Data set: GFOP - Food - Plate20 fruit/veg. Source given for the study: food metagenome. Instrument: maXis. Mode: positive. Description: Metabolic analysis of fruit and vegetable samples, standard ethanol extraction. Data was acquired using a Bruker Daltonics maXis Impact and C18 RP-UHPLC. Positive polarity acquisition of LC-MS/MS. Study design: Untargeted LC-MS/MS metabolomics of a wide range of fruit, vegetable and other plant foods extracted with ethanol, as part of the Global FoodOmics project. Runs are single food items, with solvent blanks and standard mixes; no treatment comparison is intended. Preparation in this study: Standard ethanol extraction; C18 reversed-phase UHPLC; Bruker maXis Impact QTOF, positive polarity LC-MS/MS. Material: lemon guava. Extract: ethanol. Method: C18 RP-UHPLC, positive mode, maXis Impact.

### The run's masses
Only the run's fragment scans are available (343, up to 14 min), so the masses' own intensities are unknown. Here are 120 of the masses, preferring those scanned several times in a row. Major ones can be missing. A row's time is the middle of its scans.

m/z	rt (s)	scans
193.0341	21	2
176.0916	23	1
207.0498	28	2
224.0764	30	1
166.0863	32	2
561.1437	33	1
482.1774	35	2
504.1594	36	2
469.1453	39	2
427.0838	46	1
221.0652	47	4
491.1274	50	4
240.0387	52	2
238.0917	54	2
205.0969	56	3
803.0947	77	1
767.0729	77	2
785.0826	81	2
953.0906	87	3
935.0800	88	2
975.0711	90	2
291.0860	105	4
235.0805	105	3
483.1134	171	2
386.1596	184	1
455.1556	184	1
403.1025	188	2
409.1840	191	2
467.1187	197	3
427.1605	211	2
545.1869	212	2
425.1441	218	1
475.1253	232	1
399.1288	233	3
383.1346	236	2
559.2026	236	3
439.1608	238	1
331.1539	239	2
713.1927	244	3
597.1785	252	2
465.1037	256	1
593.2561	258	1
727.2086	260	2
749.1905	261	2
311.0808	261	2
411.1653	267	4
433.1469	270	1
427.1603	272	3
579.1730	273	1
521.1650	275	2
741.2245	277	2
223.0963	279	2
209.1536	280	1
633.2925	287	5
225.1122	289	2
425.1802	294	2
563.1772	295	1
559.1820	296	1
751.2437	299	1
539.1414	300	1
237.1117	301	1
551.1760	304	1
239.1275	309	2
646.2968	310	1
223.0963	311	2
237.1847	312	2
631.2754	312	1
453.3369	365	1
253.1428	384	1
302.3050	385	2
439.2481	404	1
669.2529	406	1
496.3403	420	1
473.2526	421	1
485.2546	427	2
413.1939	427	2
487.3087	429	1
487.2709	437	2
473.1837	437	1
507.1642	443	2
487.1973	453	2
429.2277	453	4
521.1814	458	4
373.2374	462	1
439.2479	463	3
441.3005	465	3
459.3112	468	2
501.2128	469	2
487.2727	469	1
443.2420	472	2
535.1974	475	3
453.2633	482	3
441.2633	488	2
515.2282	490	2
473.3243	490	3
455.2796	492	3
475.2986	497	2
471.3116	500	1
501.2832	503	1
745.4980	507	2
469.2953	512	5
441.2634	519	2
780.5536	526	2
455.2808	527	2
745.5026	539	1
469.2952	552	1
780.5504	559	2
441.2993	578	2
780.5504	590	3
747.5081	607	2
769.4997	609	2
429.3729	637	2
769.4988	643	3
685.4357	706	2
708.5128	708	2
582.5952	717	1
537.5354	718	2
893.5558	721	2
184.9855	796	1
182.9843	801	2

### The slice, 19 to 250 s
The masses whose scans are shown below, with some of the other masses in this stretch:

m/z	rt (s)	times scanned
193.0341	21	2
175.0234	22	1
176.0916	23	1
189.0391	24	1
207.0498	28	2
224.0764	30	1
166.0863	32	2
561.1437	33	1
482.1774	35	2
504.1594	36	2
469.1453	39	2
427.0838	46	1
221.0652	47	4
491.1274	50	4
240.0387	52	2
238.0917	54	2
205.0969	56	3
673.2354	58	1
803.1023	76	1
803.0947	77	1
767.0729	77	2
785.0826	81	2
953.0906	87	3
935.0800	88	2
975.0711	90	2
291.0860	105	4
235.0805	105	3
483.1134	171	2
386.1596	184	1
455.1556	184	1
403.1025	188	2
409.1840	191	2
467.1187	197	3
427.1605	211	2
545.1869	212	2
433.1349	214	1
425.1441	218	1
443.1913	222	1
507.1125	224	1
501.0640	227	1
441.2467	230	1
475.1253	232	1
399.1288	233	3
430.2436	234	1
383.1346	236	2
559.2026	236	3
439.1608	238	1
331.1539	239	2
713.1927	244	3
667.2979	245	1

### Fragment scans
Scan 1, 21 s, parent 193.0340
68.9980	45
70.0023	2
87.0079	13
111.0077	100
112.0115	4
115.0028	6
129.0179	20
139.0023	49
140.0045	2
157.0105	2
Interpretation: [M+H]+, C6H8O7, O=C(O)CC(O)(CC(=O)O)C(=O)O, Citric acid [level 2]. Compound class: Organic acids and derivatives > Carboxylic acids and derivatives.
Peak formulas, by exact mass:
- 68.9980: C3HO2+
- 87.0079: C3H3O3+
- 111.0077: C5H3O3+
- 115.0028: C4H3O4+ loss of C2H6O3
- 129.0179: C5H5O4+ loss of CH2O2 + H2O

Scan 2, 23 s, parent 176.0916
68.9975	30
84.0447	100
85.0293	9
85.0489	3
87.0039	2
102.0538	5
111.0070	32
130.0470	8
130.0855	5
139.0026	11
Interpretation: [M+H]+ of C7H13NO4; best candidate, uncertain: Poly(gamma-ethyl L-glutamate), CCOC(=O)CCC(N)C(=O)O. Estimated probability 0.68. Likely class: Carboxylic acids and derivatives.
Peak formulas, by exact mass:
- 68.9975: C3HO2+
- 84.0447: C4H6NO+ loss of C3H8O3
- 85.0293: C4H5O2+ loss of C3H9NO2
- 102.0538: C4H8NO2+ loss of C3H6O2
- 130.0855: C6H12NO2+ loss of CH2O2
Possible structures for C7H13NO4 [M+H]+ (probability):
- 0.68 Poly(gamma-ethyl L-glutamate), CCOC(=O)CCC(N)C(=O)O
- 0.05 4-amino-5-ethoxy-5-oxopentanoic acid, CCOC(=O)C(N)CCC(=O)O
- 0.27 none of these

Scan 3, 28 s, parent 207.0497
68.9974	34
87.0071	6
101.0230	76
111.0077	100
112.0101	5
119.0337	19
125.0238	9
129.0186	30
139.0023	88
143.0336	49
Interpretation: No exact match. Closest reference: Citric acid, O=C(O)CC(O)(CC(=O)O)C(=O)O ([M+H]+ 193.0343), shifted by +14.0157 (+CH2). Likely C7H10O7, observed as [M+H]+. The scaffold is a hypothesis.
Peak formulas, by exact mass:
- 68.9974: C3HO2+
- 87.0071: C3H3O3+
- 101.0230: C4H5O3+
- 111.0077: C5H3O3+
- 125.0238: C6H5O3+
- 129.0186: C5H5O4+ loss of C2H6O3
- 143.0336: C6H7O4+ loss of CH2O2 + H2O

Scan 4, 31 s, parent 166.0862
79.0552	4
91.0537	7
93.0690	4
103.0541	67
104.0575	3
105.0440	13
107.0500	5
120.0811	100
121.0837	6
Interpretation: Phenylalanine, C9H11NO2, [M+H]+, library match (level 2). SMILES c1ccccc1CC(N)C(=O)O. Class: Organic acids and derivatives / Carboxylic acids and derivatives.
Peak formulas, by exact mass:
- 79.0552: C6H7+ (*c1ccccc1)
- 91.0537: C7H7+ benzyl/tropylium
- 93.0690: C7H9+ (*Cc1ccccc1)
- 103.0541: C8H7+ loss of CH5NO2
- 107.0500: C7H7O+ loss of C2H5NO
- 120.0811: C8H10N+ phenylalanine immonium

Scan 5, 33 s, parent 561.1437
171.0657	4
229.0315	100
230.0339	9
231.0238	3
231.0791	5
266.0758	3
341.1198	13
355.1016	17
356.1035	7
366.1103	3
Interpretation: Candidate ion formulas, none certain: C17H30N4O15P+, score 0.11. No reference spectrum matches.

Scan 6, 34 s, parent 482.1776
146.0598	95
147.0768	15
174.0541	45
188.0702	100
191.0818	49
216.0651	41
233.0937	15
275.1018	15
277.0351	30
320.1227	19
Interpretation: Losses from the precursor: C6H10O5 to 320.1227. Candidate ion formulas, none certain: C21H28N3O10+, score 0.09. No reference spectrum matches.

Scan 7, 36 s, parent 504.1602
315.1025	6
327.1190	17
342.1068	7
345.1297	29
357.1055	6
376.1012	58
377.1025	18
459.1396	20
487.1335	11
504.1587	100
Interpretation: Losses from the precursor: NH3 to 487.1335, CH3NO to 459.1396, C6H10O5 to 342.1068. Candidate ion formulas, none certain: C23H26N3O10+, score 0.47. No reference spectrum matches.

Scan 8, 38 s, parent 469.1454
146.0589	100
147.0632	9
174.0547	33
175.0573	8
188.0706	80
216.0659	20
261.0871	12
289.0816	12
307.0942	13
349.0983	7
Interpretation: Likely formula C20H24N2O11 ([M+H]+, ion C20H25N2O11+). Estimated probability 0.96.
Peak formulas, by exact mass:
- 146.0589: C9H8NO+
- 174.0547: C10H8NO2+
- 188.0706: C11H10NO2+
- 216.0659: C12H10NO3+
- 261.0871: C13H13N2O4+
- 289.0816: C14H13N2O5+
- 307.0942: C19H15O4+
Possible structures for C20H24N2O11 [M+H]+ (probability):
- 0.19 O=C(O)CC(NC(=O)CC1C(=O)N(C2OC(CO)C(O)C(O)C2O)c2ccccc21)C(=O)O
- 0.81 none of these

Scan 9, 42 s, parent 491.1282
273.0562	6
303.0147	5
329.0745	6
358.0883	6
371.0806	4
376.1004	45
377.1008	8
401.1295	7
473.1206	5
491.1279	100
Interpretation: Likely formula C20H24N2O11 ([M+Na]+, ion C20H24N2NaO11+). Estimated probability 0.94.
Peak formulas, by exact mass:
- 329.0745: C14H14N2NaO6+
- 358.0883: C16H17NNaO7+
- 401.1295: C18H22N2NaO7+ loss of C2H2O4
- 491.1279: precursor
Possible structures for C20H24N2O11 [M+Na]+ (probability):
- 0.16 O=C(O)CC(NC(=O)CC1C(=O)N(C2OC(CO)C(O)C(O)C2O)c2ccccc21)C(=O)O
- 0.13 O=C(O)CC(NC(=O)Cc1c[nH]c2cc(OC3OC(CO)C(O)C(O)C3O)ccc12)C(=O)O (in silico)
- 0.04 O=C(O)CC(NC(=O)Cc1c[nH]c2ccc(OC3OC(CO)C(O)C(O)C3O)cc12)C(=O)O (in silico)
- 0.67 none of these

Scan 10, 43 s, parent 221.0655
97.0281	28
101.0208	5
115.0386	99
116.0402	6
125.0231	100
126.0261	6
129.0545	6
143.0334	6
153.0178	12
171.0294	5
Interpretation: Likely formula C8H12O7 ([M+H]+, ion C8H13O7+). Estimated probability 0.99. Likely class: Carboxylic acids and derivatives.
Peak formulas, by exact mass:
- 97.0281: C5H5O2+
- 115.0386: C5H7O3+
- 125.0231: C6H5O3+
- 129.0545: C6H9O3+ loss of C2H4O4
- 143.0334: C6H7O4+ loss of C2H6O3
- 153.0178: C7H5O4+
- 171.0294: C7H7O5+

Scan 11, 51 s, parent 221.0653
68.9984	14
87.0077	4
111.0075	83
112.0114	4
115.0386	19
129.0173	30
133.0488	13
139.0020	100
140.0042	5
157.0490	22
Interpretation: Likely formula C8H12O7 ([M+H]+, ion C8H13O7+). Estimated probability 1.00. Likely class: Carboxylic acids and derivatives.
Peak formulas, by exact mass:
- 87.0077: C3H3O3+
- 111.0075: C5H3O3+
- 115.0386: C5H7O3+
- 129.0173: C5H5O4+ loss of C3H8O3
- 133.0488: C5H9O4+ loss of C3H4O3
- 157.0490: C7H9O4+ loss of CH2O2 + H2O
Possible structures for C8H12O7 [M+H]+ (probability):
- 0.40 2-(2-ethoxy-2-oxoethyl)-2-hydroxybutanedioic acid, CCOC(=O)CC(O)(CC(=O)O)C(=O)O
- 0.04 Citronensauredimethylester, COC(=O)CC(O)(CC(=O)OC)C(=O)O
- 0.03 3-ethoxycarbonyl-3-hydroxypentanedioic acid, CCOC(=O)C(O)(CC(=O)O)CC(=O)O
- 0.53 none of these

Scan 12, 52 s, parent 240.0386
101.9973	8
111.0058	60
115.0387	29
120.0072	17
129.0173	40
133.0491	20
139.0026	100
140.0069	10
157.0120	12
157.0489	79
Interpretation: No formula scored well. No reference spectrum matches.

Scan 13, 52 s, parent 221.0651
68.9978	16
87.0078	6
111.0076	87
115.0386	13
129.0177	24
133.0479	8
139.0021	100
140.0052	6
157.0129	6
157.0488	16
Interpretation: Likely formula C8H12O7 ([M+H]+, ion C8H13O7+). Estimated probability 1.00. Likely class: Carboxylic acids and derivatives.
Peak formulas, by exact mass:
- 68.9978: C3HO2+
- 87.0078: C3H3O3+
- 111.0076: C5H3O3+
- 115.0386: C5H7O3+
- 129.0177: C5H5O4+ loss of C3H8O3
- 157.0129: C6H5O5+
- 157.0488: C7H9O4+ loss of CH2O2 + H2O
Possible structures for C8H12O7 [M+H]+ (probability):
- 0.40 2-(2-ethoxy-2-oxoethyl)-2-hydroxybutanedioic acid, CCOC(=O)CC(O)(CC(=O)O)C(=O)O
- 0.04 Citronensauredimethylester, COC(=O)CC(O)(CC(=O)OC)C(=O)O
- 0.03 3-ethoxycarbonyl-3-hydroxypentanedioic acid, CCOC(=O)C(O)(CC(=O)O)CC(=O)O
- 0.53 none of these

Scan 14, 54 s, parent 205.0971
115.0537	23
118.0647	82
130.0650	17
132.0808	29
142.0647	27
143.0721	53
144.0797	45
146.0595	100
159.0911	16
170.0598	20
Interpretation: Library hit: Tryptophan; C11H12N2O2; [M+H]+; NC(Cc1c[nH]c2ccccc12)C(=O)O. Belongs to Organoheterocyclic compounds > Indoles and derivatives.
Peak formulas, by exact mass:
- 115.0537: C9H7+ loss of C2H6N2O2
- 118.0647: C8H8N+ (*c1c[nH]c2ccccc12)
- 130.0650: C9H8N+ indolylmethyl (quinolinium)
- 132.0808: C9H10N+ (*Cc1c[nH]c2ccccc12)
- 142.0647: C10H8N+ loss of CH5NO2
- 143.0721: C10H9N+•
- 144.0797: C10H10N+ loss of CH3NO2
- 146.0595: C9H8NO+ loss of C2H5NO
- 159.0911: C10H11N2+ tryptophan immonium
- 170.0598: C11H8NO+ loss of H2O + NH3

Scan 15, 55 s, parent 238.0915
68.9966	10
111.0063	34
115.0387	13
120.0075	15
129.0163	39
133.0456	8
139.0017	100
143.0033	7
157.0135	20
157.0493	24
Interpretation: Likely formula C8H12O7 ([M+NH4]+, ion C8H16NO7+). Estimated probability 0.99. Likely class: Carboxylic acids and derivatives.
Peak formulas, by exact mass:
- 68.9966: C3HO2+
- 111.0063: C5H3O3+
- 115.0387: C5H7O3+
- 157.0135: C6H5O5+
- 157.0493: C7H9O4+
Possible structures for C8H12O7 [M+NH4]+ (probability):
- 0.24 2-(2-ethoxy-2-oxoethyl)-2-hydroxybutanedioic acid, CCOC(=O)CC(O)(CC(=O)O)C(=O)O
- 0.06 3-ethoxycarbonyl-3-hydroxypentanedioic acid, CCOC(=O)C(O)(CC(=O)O)CC(=O)O
- 0.70 none of these

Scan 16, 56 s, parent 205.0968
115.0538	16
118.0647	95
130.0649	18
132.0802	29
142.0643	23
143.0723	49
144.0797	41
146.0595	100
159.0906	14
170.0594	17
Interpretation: [M+H]+ of Tryptophan (C11H12N2O2); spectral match. NC(Cc1c[nH]c2ccccc12)C(=O)O. (Organoheterocyclic compounds > Indoles and derivatives).
Peak formulas, by exact mass:
- 115.0538: C9H7+ loss of C2H6N2O2
- 118.0647: C8H8N+ (*c1c[nH]c2ccccc12)
- 130.0649: C9H8N+ indolylmethyl (quinolinium)
- 132.0802: C9H10N+ (*Cc1c[nH]c2ccccc12)
- 142.0643: C10H8N+ loss of CH5NO2
- 143.0723: C10H9N+•
- 144.0797: C10H10N+ loss of CH3NO2
- 146.0595: C9H8NO+ loss of C2H5NO
- 159.0906: C10H11N2+ tryptophan immonium
- 170.0594: C11H8NO+ loss of H2O + NH3

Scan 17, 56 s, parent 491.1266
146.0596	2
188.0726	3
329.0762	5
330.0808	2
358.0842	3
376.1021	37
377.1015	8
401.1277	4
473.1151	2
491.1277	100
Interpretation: Likely formula C20H24N2O11 ([M+Na]+, ion C20H24N2NaO11+). Estimated probability 0.97.
Peak formulas, by exact mass:
- 146.0596: C9H8NO+
- 473.1151: C20H22N2NaO10+ loss of H2O
- 491.1277: precursor
Possible structures for C20H24N2O11 [M+Na]+ (probability):
- 0.16 O=C(O)CC(NC(=O)CC1C(=O)N(C2OC(CO)C(O)C(O)C2O)c2ccccc21)C(=O)O
- 0.13 O=C(O)CC(NC(=O)Cc1c[nH]c2cc(OC3OC(CO)C(O)C(O)C3O)ccc12)C(=O)O (in silico)
- 0.04 O=C(O)CC(NC(=O)Cc1c[nH]c2ccc(OC3OC(CO)C(O)C(O)C3O)cc12)C(=O)O (in silico)
- 0.67 none of these

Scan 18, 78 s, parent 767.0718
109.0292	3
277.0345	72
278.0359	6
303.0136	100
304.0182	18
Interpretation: Tentative composition C34H23O21+. Estimated probability 0.64. Likely class: Tannins.
Peak formulas, by exact mass:
- 277.0345: C13H9O7+
Possible structures for C34H24O22 [M+H-H2O]+ (probability):
- 0.25 Pedunculagin, O=C1OCC2OC(O)C3OC(=O)c4cc(O)c(O)c(O)c4-c4c(cc(O)c(O)c4O)C(=O)OC3C2OC(=O)c2cc(O)c(O)c(O)c2-c2c1cc(O)c(O)c2O
- 0.75 none of these

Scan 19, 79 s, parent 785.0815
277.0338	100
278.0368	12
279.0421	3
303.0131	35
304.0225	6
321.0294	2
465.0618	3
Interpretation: Likely formula C34H24O22 ([M+H]+, ion C34H25O22+). Estimated probability 0.98. Likely class: Tannins.
Peak formulas, by exact mass:
- 277.0338: C13H9O7+

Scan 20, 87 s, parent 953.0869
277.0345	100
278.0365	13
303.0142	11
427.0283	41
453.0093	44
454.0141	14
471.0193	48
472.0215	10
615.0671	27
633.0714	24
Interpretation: [M+H]+ of C41H28O27; a weak lead is O=C(O)c1cc(O)c(O)c(O)c1Oc1cc2c(c(O)c1O)-c1c(cc(O)c(O)c1O)C(=O)OCC1OC(O)C3OC(=O)c4cc(O)c(O)c(O)c4-c4c(cc(O)c(O)c4O)C(=O)OC3C1OC2=O or something close to it. Estimated probability 0.52. Likely class: Tannins.
Peak formulas, by exact mass:
- 277.0345: C13H9O7+
- 427.0283: C20H11O11+
- 471.0193: C21H11O13+
- 633.0714: C27H21O18+

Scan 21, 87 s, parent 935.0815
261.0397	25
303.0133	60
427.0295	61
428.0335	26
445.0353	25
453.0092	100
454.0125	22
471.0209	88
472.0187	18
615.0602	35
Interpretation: Comes out with scan 20, and the two masses fit one molecule, C41H28O27, as [M+H]+ there and [M+H-H2O]+ here. That would make the ion C41H27O26+.
Peak formulas, by exact mass:
- 261.0397: C13H9O6+
- 427.0295: C20H11O11+
- 615.0602: C27H19O17+

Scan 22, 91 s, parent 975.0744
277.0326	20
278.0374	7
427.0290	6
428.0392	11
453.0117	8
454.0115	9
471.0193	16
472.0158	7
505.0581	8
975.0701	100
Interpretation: Elutes with scan 20, and together they fit one molecule, C41H28O27, as [M+H]+ there and [M+Na]+ here. The ion is then C41H28NaO27+.
Possible structures for C41H28O27 [M+Na]+ (probability):
- 0.07 O=CC1OC(=O)c2cc(O)c(O)c(O)c2-c2c(cc(O)c(O)c2O)C(=O)OC1C1OC(=O)c2cc(O)c(O)c(O)c2-c2c(cc(Oc3c(C(=O)O)cc(O)c(O)c3O)c(O)c2O)C(=O)OCC1O
- 0.05 O=CC1OC(=O)c2cc(O)c(O)c(O)c2-c2c(cc(O)c(O)c2O)C(=O)OC1C1OC(=O)c2cc(O)c(O)c(O)c2-c2c(cc(O)c(Oc3c(C(=O)O)cc(O)c(O)c3O)c2O)C(=O)OCC1O
- 0.04 O=C(O)c1cc(O)c(O)c(O)c1Oc1cc2c(c(O)c1O)-c1c(cc(O)c(O)c1O)C(=O)OCC1OC(O)C3OC(=O)c4cc(O)c(O)c(O)c4-c4c(cc(O)c(O)c4O)C(=O)OC3C1OC2=O
- 0.04 O=COc1cc(O)c(O)c(O)c1Oc1cc2c(c(O)c1O)-c1c(cc(O)c(O)c1O)C(=O)OC1C(COC2=O)OC(O)C2OC(=O)c3cc(O)c(O)c(O)c3-c3c(cc(O)c(O)c3O)C(=O)OC21
- 0.04 O=C(O)c1cc(O)c(O)c(O)c1Oc1cc2c(c(O)c1O)-c1c(cc(O)c(O)c1O)C(=O)OC1C(COC2=O)OC(O)C2OC(=O)c3cc(O)c(O)c(O)c3-c3c(cc(O)c(O)c3O)C(=O)OC21
- 0.76 none of these

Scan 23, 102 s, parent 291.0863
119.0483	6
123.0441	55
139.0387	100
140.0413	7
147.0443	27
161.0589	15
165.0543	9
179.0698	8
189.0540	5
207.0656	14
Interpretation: C15H14O6, seen as [M+H]+. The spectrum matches epicatechin, Oc1cc(O)c2c(c1)OC(c1ccc(O)c(O)c1)C(O)C2 (MSI level 2). The isomer 3`,4,4`,5,7-Pentahydroxyflavan (Oc1cc(O)c2c(c1)OC(c1ccc(O)c(O)c1)CC2O) fits about as well. (Flavonoids).
Peak formulas, by exact mass:
- 119.0483: C8H7O+
- 123.0441: C7H7O2+
- 139.0387: C7H7O3+
- 147.0443: C9H7O2+
- 161.0589: C10H9O2+
- 165.0543: C9H9O3+
- 179.0698: C10H11O3+
- 189.0540: C11H9O3+
- 207.0656: C11H11O4+ loss of C4H4O2

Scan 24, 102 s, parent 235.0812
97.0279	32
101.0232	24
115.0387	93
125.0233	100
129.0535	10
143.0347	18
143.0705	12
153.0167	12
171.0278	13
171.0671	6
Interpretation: Likely formula C9H14O7 ([M+H]+, ion C9H15O7+). Estimated probability 0.99. Likely class: Carboxylic acids and derivatives.
Peak formulas, by exact mass:
- 97.0279: C5H5O2+
- 101.0232: C4H5O3+
- 115.0387: C5H7O3+
- 125.0233: C6H5O3+
- 129.0535: C6H9O3+
- 143.0347: C6H7O4+ loss of C3H8O3
- 143.0705: C7H11O3+ loss of C2H4O4
- 171.0278: C7H7O5+

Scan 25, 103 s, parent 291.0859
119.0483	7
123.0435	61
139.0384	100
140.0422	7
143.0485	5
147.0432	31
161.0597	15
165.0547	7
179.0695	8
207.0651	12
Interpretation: C15H14O6, seen as [M+H]+. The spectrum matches epicatechin, Oc1cc(O)c2c(c1)OC(c1ccc(O)c(O)c1)C(O)C2 (MSI level 2). Alternative with the same formula: 3`,4,4`,5,7-Pentahydroxyflavan (Oc1cc(O)c2c(c1)OC(c1ccc(O)c(O)c1)CC2O). (Phenylpropanoids and polyketides > Flavonoids).
Peak formulas, by exact mass:
- 119.0483: C8H7O+
- 123.0435: C7H7O2+
- 139.0384: C7H7O3+
- 143.0485: C10H7O+
- 147.0432: C9H7O2+
- 161.0597: C10H9O2+
- 165.0547: C9H9O3+
- 179.0695: C10H11O3+
- 207.0651: C11H11O4+ loss of C4H4O2

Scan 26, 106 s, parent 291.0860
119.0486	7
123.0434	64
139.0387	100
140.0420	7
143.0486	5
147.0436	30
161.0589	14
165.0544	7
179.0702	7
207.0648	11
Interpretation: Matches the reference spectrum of epicatechin. Formula C15H14O6, ion [M+H]+, structure Oc1cc(O)c2c(c1)OC(c1ccc(O)c(O)c1)C(O)C2. Could also be 3`,4,4`,5,7-Pentahydroxyflavan (Oc1cc(O)c2c(c1)OC(c1ccc(O)c(O)c1)CC2O). Class: Phenylpropanoids and polyketides > Flavonoids.
Peak formulas, by exact mass:
- 119.0486: C8H7O+
- 123.0434: C7H7O2+
- 139.0387: C7H7O3+
- 143.0486: C10H7O+
- 147.0436: C9H7O2+
- 161.0589: C10H9O2+
- 165.0544: C9H9O3+
- 179.0702: C10H11O3+
- 207.0648: C11H11O4+ loss of C4H4O2

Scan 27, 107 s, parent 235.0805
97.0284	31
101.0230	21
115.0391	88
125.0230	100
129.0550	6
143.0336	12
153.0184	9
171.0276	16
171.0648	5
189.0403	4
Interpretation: Likely formula C9H14O7 ([M+H]+, ion C9H15O7+). Estimated probability 0.99. Likely class: Carboxylic acids and derivatives.
Peak formulas, by exact mass:
- 97.0284: C5H5O2+
- 101.0230: C4H5O3+
- 115.0391: C5H7O3+
- 125.0230: C6H5O3+
- 129.0550: C6H9O3+
- 143.0336: C6H7O4+ loss of C3H8O3
- 153.0184: C7H5O4+
- 171.0276: C7H7O5+
- 171.0648: C8H11O4+ loss of CH2O2 + H2O

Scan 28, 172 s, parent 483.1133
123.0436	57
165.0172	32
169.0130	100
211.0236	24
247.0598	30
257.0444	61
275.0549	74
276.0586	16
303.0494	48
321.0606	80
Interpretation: [M+H]+ of C21H22O13; a weak lead is O=C1c2c(cc(O)c(OC3OC(CO)C(O)C(O)C3O)c2O)OC(c2ccc(O)c(O)c2)C1O or something close to it. Estimated probability 0.52. Likely class: Flavonoids.
Peak formulas, by exact mass:
- 123.0436: C7H7O2+
- 165.0172: C8H5O4+
- 169.0130: C7H5O5+
- 211.0236: C9H7O6+
- 247.0598: C13H11O5+
- 257.0444: C14H9O5+
- 275.0549: C14H11O6+
- 303.0494: C15H11O7+
- 321.0606: C15H13O8+

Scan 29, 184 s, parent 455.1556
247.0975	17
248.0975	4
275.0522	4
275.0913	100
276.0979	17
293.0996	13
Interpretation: Losses from the precursor: C6H10O5 to 293.0996, C6H12O6 to 275.0913. No formula scored well. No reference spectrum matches.

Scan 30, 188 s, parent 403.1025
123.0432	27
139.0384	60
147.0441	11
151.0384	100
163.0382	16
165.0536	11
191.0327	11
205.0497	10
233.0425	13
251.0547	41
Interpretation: Likely formula C20H18O9 ([M+H]+, ion C20H19O9+). Estimated probability 0.96.
Peak formulas, by exact mass:
- 123.0432: C7H7O2+
- 139.0384: C7H7O3+
- 147.0441: C9H7O2+
- 151.0384: C8H7O3+
- 163.0382: C9H7O3+
- 165.0536: C9H9O3+
- 191.0327: C10H7O4+
- 205.0497: C11H9O4+
- 233.0425: C12H9O5+
- 251.0547: C12H11O6+
Possible structures for C20H18O9 [M+H]+ (probability):
- 0.15 O=C1COC(Cc2c(O)cc(O)c3c2OC(c2ccc(O)c(O)c2)C(O)C3)=C1O
- 0.10 O=C1COC(Cc2c(O)cc3c(c2O)CC(O)C(c2ccc(O)c(O)c2)O3)=C1O
- 0.75 none of these

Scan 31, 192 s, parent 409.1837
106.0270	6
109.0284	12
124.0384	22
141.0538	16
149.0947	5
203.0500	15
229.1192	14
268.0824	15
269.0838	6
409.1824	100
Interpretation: Likely formula C19H30O8 ([M+Na]+, ion C19H30NaO8+). A better scan would help confirm this. Estimated probability 0.91.
Peak formulas, by exact mass:
- 109.0284: C6H5O2+
- 141.0538: C7H9O3+
- 149.0947: C10H13O+
- 229.1192: C13H18NaO2+
- 409.1824: precursor
Possible structures for C19H30O8 [M+Na]+ (probability):
- 0.06 Citroside A, CC(=O)C=C=C1C(C)(C)CC(O)CC1(C)OC1OC(CO)C(O)C(O)C1O
- 0.04 CC(=O)C=C(O)C1=C(C)CC(OC2OC(CO)C(O)C(O)C2O)CC1(C)C
- 0.90 none of these

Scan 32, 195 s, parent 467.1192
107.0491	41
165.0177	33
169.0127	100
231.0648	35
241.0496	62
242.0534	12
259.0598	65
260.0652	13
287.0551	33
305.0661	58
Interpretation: Likely formula C21H22O12 ([M+H]+, ion C21H23O12+). Estimated probability 1.00. Likely class: Flavonoids.
Peak formulas, by exact mass:
- 107.0491: C7H7O+
- 165.0177: C8H5O4+
- 169.0127: C7H5O5+
- 231.0648: C13H11O4+
- 241.0496: C14H9O4+
- 259.0598: C14H11O5+
- 287.0551: C15H11O6+
- 305.0661: C15H13O7+

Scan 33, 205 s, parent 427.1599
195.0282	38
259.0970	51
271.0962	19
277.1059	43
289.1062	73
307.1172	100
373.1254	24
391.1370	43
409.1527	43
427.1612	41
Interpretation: Likely formula C20H26O10 ([M+H]+, ion C20H27O10+). Estimated probability 0.82.
Peak formulas, by exact mass:
- 195.0282: C9H7O5+
- 259.0970: C15H15O4+
- 277.1059: C15H17O5+
- 289.1062: C16H17O5+
- 307.1172: C16H19O6+
- 373.1254: C20H21O7+ loss of 3 H2O
- 391.1370: C20H23O8+ loss of 2 H2O
- 427.1612: precursor

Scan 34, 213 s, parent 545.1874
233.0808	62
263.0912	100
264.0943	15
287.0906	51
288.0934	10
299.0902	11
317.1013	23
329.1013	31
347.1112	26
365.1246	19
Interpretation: Likely formula C24H32O14 ([M+H]+, ion C24H33O14+). Estimated probability 0.99.
Peak formulas, by exact mass:
- 233.0808: C13H13O4+
- 263.0912: C14H15O5+
- 287.0906: C16H15O5+
- 299.0902: C17H15O5+
- 317.1013: C17H17O6+
- 347.1112: C18H19O7+
- 365.1246: C18H21O8+

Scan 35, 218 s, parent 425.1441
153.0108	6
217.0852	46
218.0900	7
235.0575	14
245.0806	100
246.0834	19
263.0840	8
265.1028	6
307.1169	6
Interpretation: Likely formula C20H24O10 ([M+H]+, ion C20H25O10+). Estimated probability 0.77.
Peak formulas, by exact mass:
- 217.0852: C13H13O3+
- 245.0806: C14H13O4+
- 307.1169: C16H19O6+

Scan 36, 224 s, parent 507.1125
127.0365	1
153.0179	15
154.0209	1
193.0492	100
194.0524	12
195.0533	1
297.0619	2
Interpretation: [M+H]+ of C23H22O13; a weak lead is Cc1cc(=O)c2c(O)cc(OC3OC(COC(=O)c4cc(O)c(O)c(O)c4)C(O)C(O)C3O)cc2o1 or something close to it. Estimated probability 0.56. Likely class: Organooxygen compounds.
Peak formulas, by exact mass:
- 153.0179: C7H5O4+
- 193.0492: C10H9O4+

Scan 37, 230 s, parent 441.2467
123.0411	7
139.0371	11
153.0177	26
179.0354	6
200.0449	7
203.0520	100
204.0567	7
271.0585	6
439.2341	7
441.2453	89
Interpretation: Tentative composition C21H38NaO8+. The call may need more than this one scan. Estimated probability 0.54.
Peak formulas, by exact mass:
- 123.0411: C5H8NaO2+
- 139.0371: C5H8NaO3+
- 153.0177: C7H5O4+
- 203.0520: C6H12NaO6+
- 441.2453: precursor

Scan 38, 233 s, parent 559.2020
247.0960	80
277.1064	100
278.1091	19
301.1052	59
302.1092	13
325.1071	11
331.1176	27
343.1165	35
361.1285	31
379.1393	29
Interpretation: Likely formula C25H34O14 ([M+H]+, ion C25H35O14+). Estimated probability 0.99.
Peak formulas, by exact mass:
- 247.0960: C14H15O4+
- 277.1064: C15H17O5+
- 301.1052: C17H17O5+
- 331.1176: C18H19O6+
- 361.1285: C19H21O7+
- 379.1393: C19H23O8+

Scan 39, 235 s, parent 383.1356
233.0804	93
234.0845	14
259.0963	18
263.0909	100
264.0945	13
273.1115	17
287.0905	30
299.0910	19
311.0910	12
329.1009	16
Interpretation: Level 3: related to the [M+H]+ ion of Isobiflorin, Cc1cc(=O)c2c(O)cc(O)c(C3OC(CO)C(O)C(O)C3O)c2o1, with +C2H4 (+28.0313 Da). That gives C18H22O9 ([M+H]+). The link is tentative.
Peak formulas, by exact mass:
- 233.0804: C13H13O4+
- 259.0963: C15H15O4+
- 263.0909: C14H15O5+
- 273.1115: C16H17O4+
- 287.0905: C16H15O5+
- 329.1009: C18H17O6+ loss of 3 H2O

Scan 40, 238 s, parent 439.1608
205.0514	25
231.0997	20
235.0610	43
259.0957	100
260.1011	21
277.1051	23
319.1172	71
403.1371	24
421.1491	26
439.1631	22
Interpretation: Losses from the precursor: H2O to 421.1491, 2 H2O to 403.1371, C6H10O5 to 277.1051, C6H12O6 to 259.0957. Candidate ion formulas, none certain: C15H28N4O9P+, score 0.09. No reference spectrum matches.

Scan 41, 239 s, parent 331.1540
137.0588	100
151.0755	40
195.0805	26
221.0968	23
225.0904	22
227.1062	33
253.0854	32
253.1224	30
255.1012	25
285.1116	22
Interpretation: Ion formula C19H23O5+; adduct and structure open. Estimated probability 1.00.
Peak formulas, by exact mass:
- 137.0588: C8H9O2+
- 151.0755: C9H11O2+
- 195.0805: C14H11O+
- 221.0968: C16H13O+
- 225.0904: C15H13O2+
- 227.1062: C15H15O2+
- 253.0854: C16H13O3+
- 253.1224: C17H17O2+ loss of C2H6O3
- 255.1012: C16H15O3+ loss of C3H8O2
- 285.1116: C17H17O4+ loss of C2H6O

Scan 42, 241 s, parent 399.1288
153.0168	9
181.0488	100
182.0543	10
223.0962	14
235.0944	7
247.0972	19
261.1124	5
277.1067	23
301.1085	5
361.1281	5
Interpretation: Tentative composition C18H23O10+. Estimated probability 0.76.
Peak formulas, by exact mass:
- 153.0168: C7H5O4+
- 181.0488: C9H9O4+
- 223.0962: C12H15O4+
- 235.0944: C13H15O4+
- 247.0972: C14H15O4+
- 261.1124: C15H17O4+
- 277.1067: C15H17O5+
- 301.1085: C17H17O5+

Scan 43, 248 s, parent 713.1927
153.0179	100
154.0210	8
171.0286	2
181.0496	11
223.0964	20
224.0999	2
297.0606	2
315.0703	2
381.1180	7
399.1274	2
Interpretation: Tentative composition C31H37O19+. Estimated probability 0.72.
Peak formulas, by exact mass:
- 153.0179: C7H5O4+
- 181.0496: C9H9O4+
- 223.0964: C12H15O4+
- 381.1180: C18H21O9+

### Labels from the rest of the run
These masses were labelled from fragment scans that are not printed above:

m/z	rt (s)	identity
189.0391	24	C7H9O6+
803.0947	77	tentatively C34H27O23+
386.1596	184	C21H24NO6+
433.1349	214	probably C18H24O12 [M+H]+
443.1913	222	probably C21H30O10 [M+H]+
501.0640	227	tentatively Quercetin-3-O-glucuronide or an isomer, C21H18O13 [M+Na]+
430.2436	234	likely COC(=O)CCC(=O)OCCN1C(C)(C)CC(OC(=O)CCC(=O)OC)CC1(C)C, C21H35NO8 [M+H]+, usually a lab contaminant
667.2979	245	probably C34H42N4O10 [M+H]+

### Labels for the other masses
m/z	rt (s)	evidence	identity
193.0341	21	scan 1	putatively Citric acid, C6H8O7 [M+H]+
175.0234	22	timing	probably [M+H-H2O]+ of the molecule that gives 193.0341 (putatively Citric acid)
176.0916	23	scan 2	tentatively Poly(gamma-ethyl L-glutamate), C7H13NO4 [M+H]+
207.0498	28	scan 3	probably C7H10O7 [M+H]+
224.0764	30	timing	probably [M+NH4]+ of the molecule that gives 207.0498 (C7H10O7)
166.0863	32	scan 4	putatively Phenylalanine, C9H11NO2 [M+H]+
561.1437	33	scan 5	unknown
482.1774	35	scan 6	unknown
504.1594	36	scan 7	unknown
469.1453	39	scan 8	probably C20H24N2O11 [M+H]+
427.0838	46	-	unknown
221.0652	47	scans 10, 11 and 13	probably C8H12O7 [M+H]+
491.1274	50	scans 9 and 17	probably C20H24N2O11 [M+Na]+
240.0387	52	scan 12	unknown
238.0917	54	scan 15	probably C8H12O7 [M+NH4]+
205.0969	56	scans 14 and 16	putatively Tryptophan, C11H12N2O2 [M+H]+
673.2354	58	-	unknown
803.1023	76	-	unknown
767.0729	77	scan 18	tentatively C34H23O21+
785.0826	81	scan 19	probably C34H24O22 [M+H]+
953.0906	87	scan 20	tentatively O=C(O)c1cc(O)c(O)c(O)c1Oc1cc2c(c(O)c1O)-c1c(cc(O)c(O)c1O)C(=O)OCC1OC(O)C3OC(=O)c4cc(O)c(O)c(O)c4-c4c(cc(O)c(O)c4O)C(=O)OC3C1OC2=O or an isomer, C41H28O27 [M+H]+
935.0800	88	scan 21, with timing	probably [M+H-H2O]+ of the molecule that gives 953.0906 (C41H28O27)
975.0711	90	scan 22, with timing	probably [M+Na]+ of the molecule that gives 953.0906 (C41H28O27)
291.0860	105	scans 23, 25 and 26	putatively epicatechin or an isomer, C15H14O6 [M+H]+
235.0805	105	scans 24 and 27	probably C9H14O7 [M+H]+
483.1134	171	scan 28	tentatively O=C1c2c(cc(O)c(OC3OC(CO)C(O)C(O)C3O)c2O)OC(c2ccc(O)c(O)c2)C1O or an isomer, C21H22O13 [M+H]+
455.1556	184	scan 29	unknown
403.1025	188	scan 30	probably C20H18O9 [M+H]+
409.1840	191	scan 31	probably C19H30O8 [M+Na]+
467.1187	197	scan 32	probably C21H22O12 [M+H]+
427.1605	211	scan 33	probably C20H26O10 [M+H]+
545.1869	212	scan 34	probably C24H32O14 [M+H]+
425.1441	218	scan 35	probably C20H24O10 [M+H]+
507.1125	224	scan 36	tentatively Cc1cc(=O)c2c(O)cc(OC3OC(COC(=O)c4cc(O)c(O)c(O)c4)C(O)C(O)C3O)cc2o1 or an isomer, C23H22O13 [M+H]+
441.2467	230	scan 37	tentatively C21H38NaO8+
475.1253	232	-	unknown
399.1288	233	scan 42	tentatively C18H23O10+
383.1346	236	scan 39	probably C18H22O9 [M+H]+
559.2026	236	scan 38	probably C25H34O14 [M+H]+
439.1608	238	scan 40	unknown
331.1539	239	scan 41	C19H23O5+
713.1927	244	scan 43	tentatively C31H37O19+

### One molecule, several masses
- At 21 s, 2 masses probably come from one molecule, putatively Citric acid (C6H8O7): 193.0341 [M+H]+ and 175.0234 [M+H-H2O]+.
- At 28 s, 2 masses probably come from one molecule, C7H10O7: 207.0498 [M+H]+ and 224.0764 [M+NH4]+.
- At 87 s, 3 masses probably come from one molecule, tentatively O=C(O)c1cc(O)c(O)c(O)c1Oc1cc2c(c(O)c1O)-c1c(cc(O)c(O)c1O)C(=O)OCC1OC(O)C3OC(=O)c4cc(O)c(O)c(O)c4-c4c(cc(O)c(O)c4O)C(=O)OC3C1OC2=O or an isomer (C41H28O27): 953.0906 [M+H]+, 975.0711 [M+Na]+ and 935.0800 [M+H-H2O]+.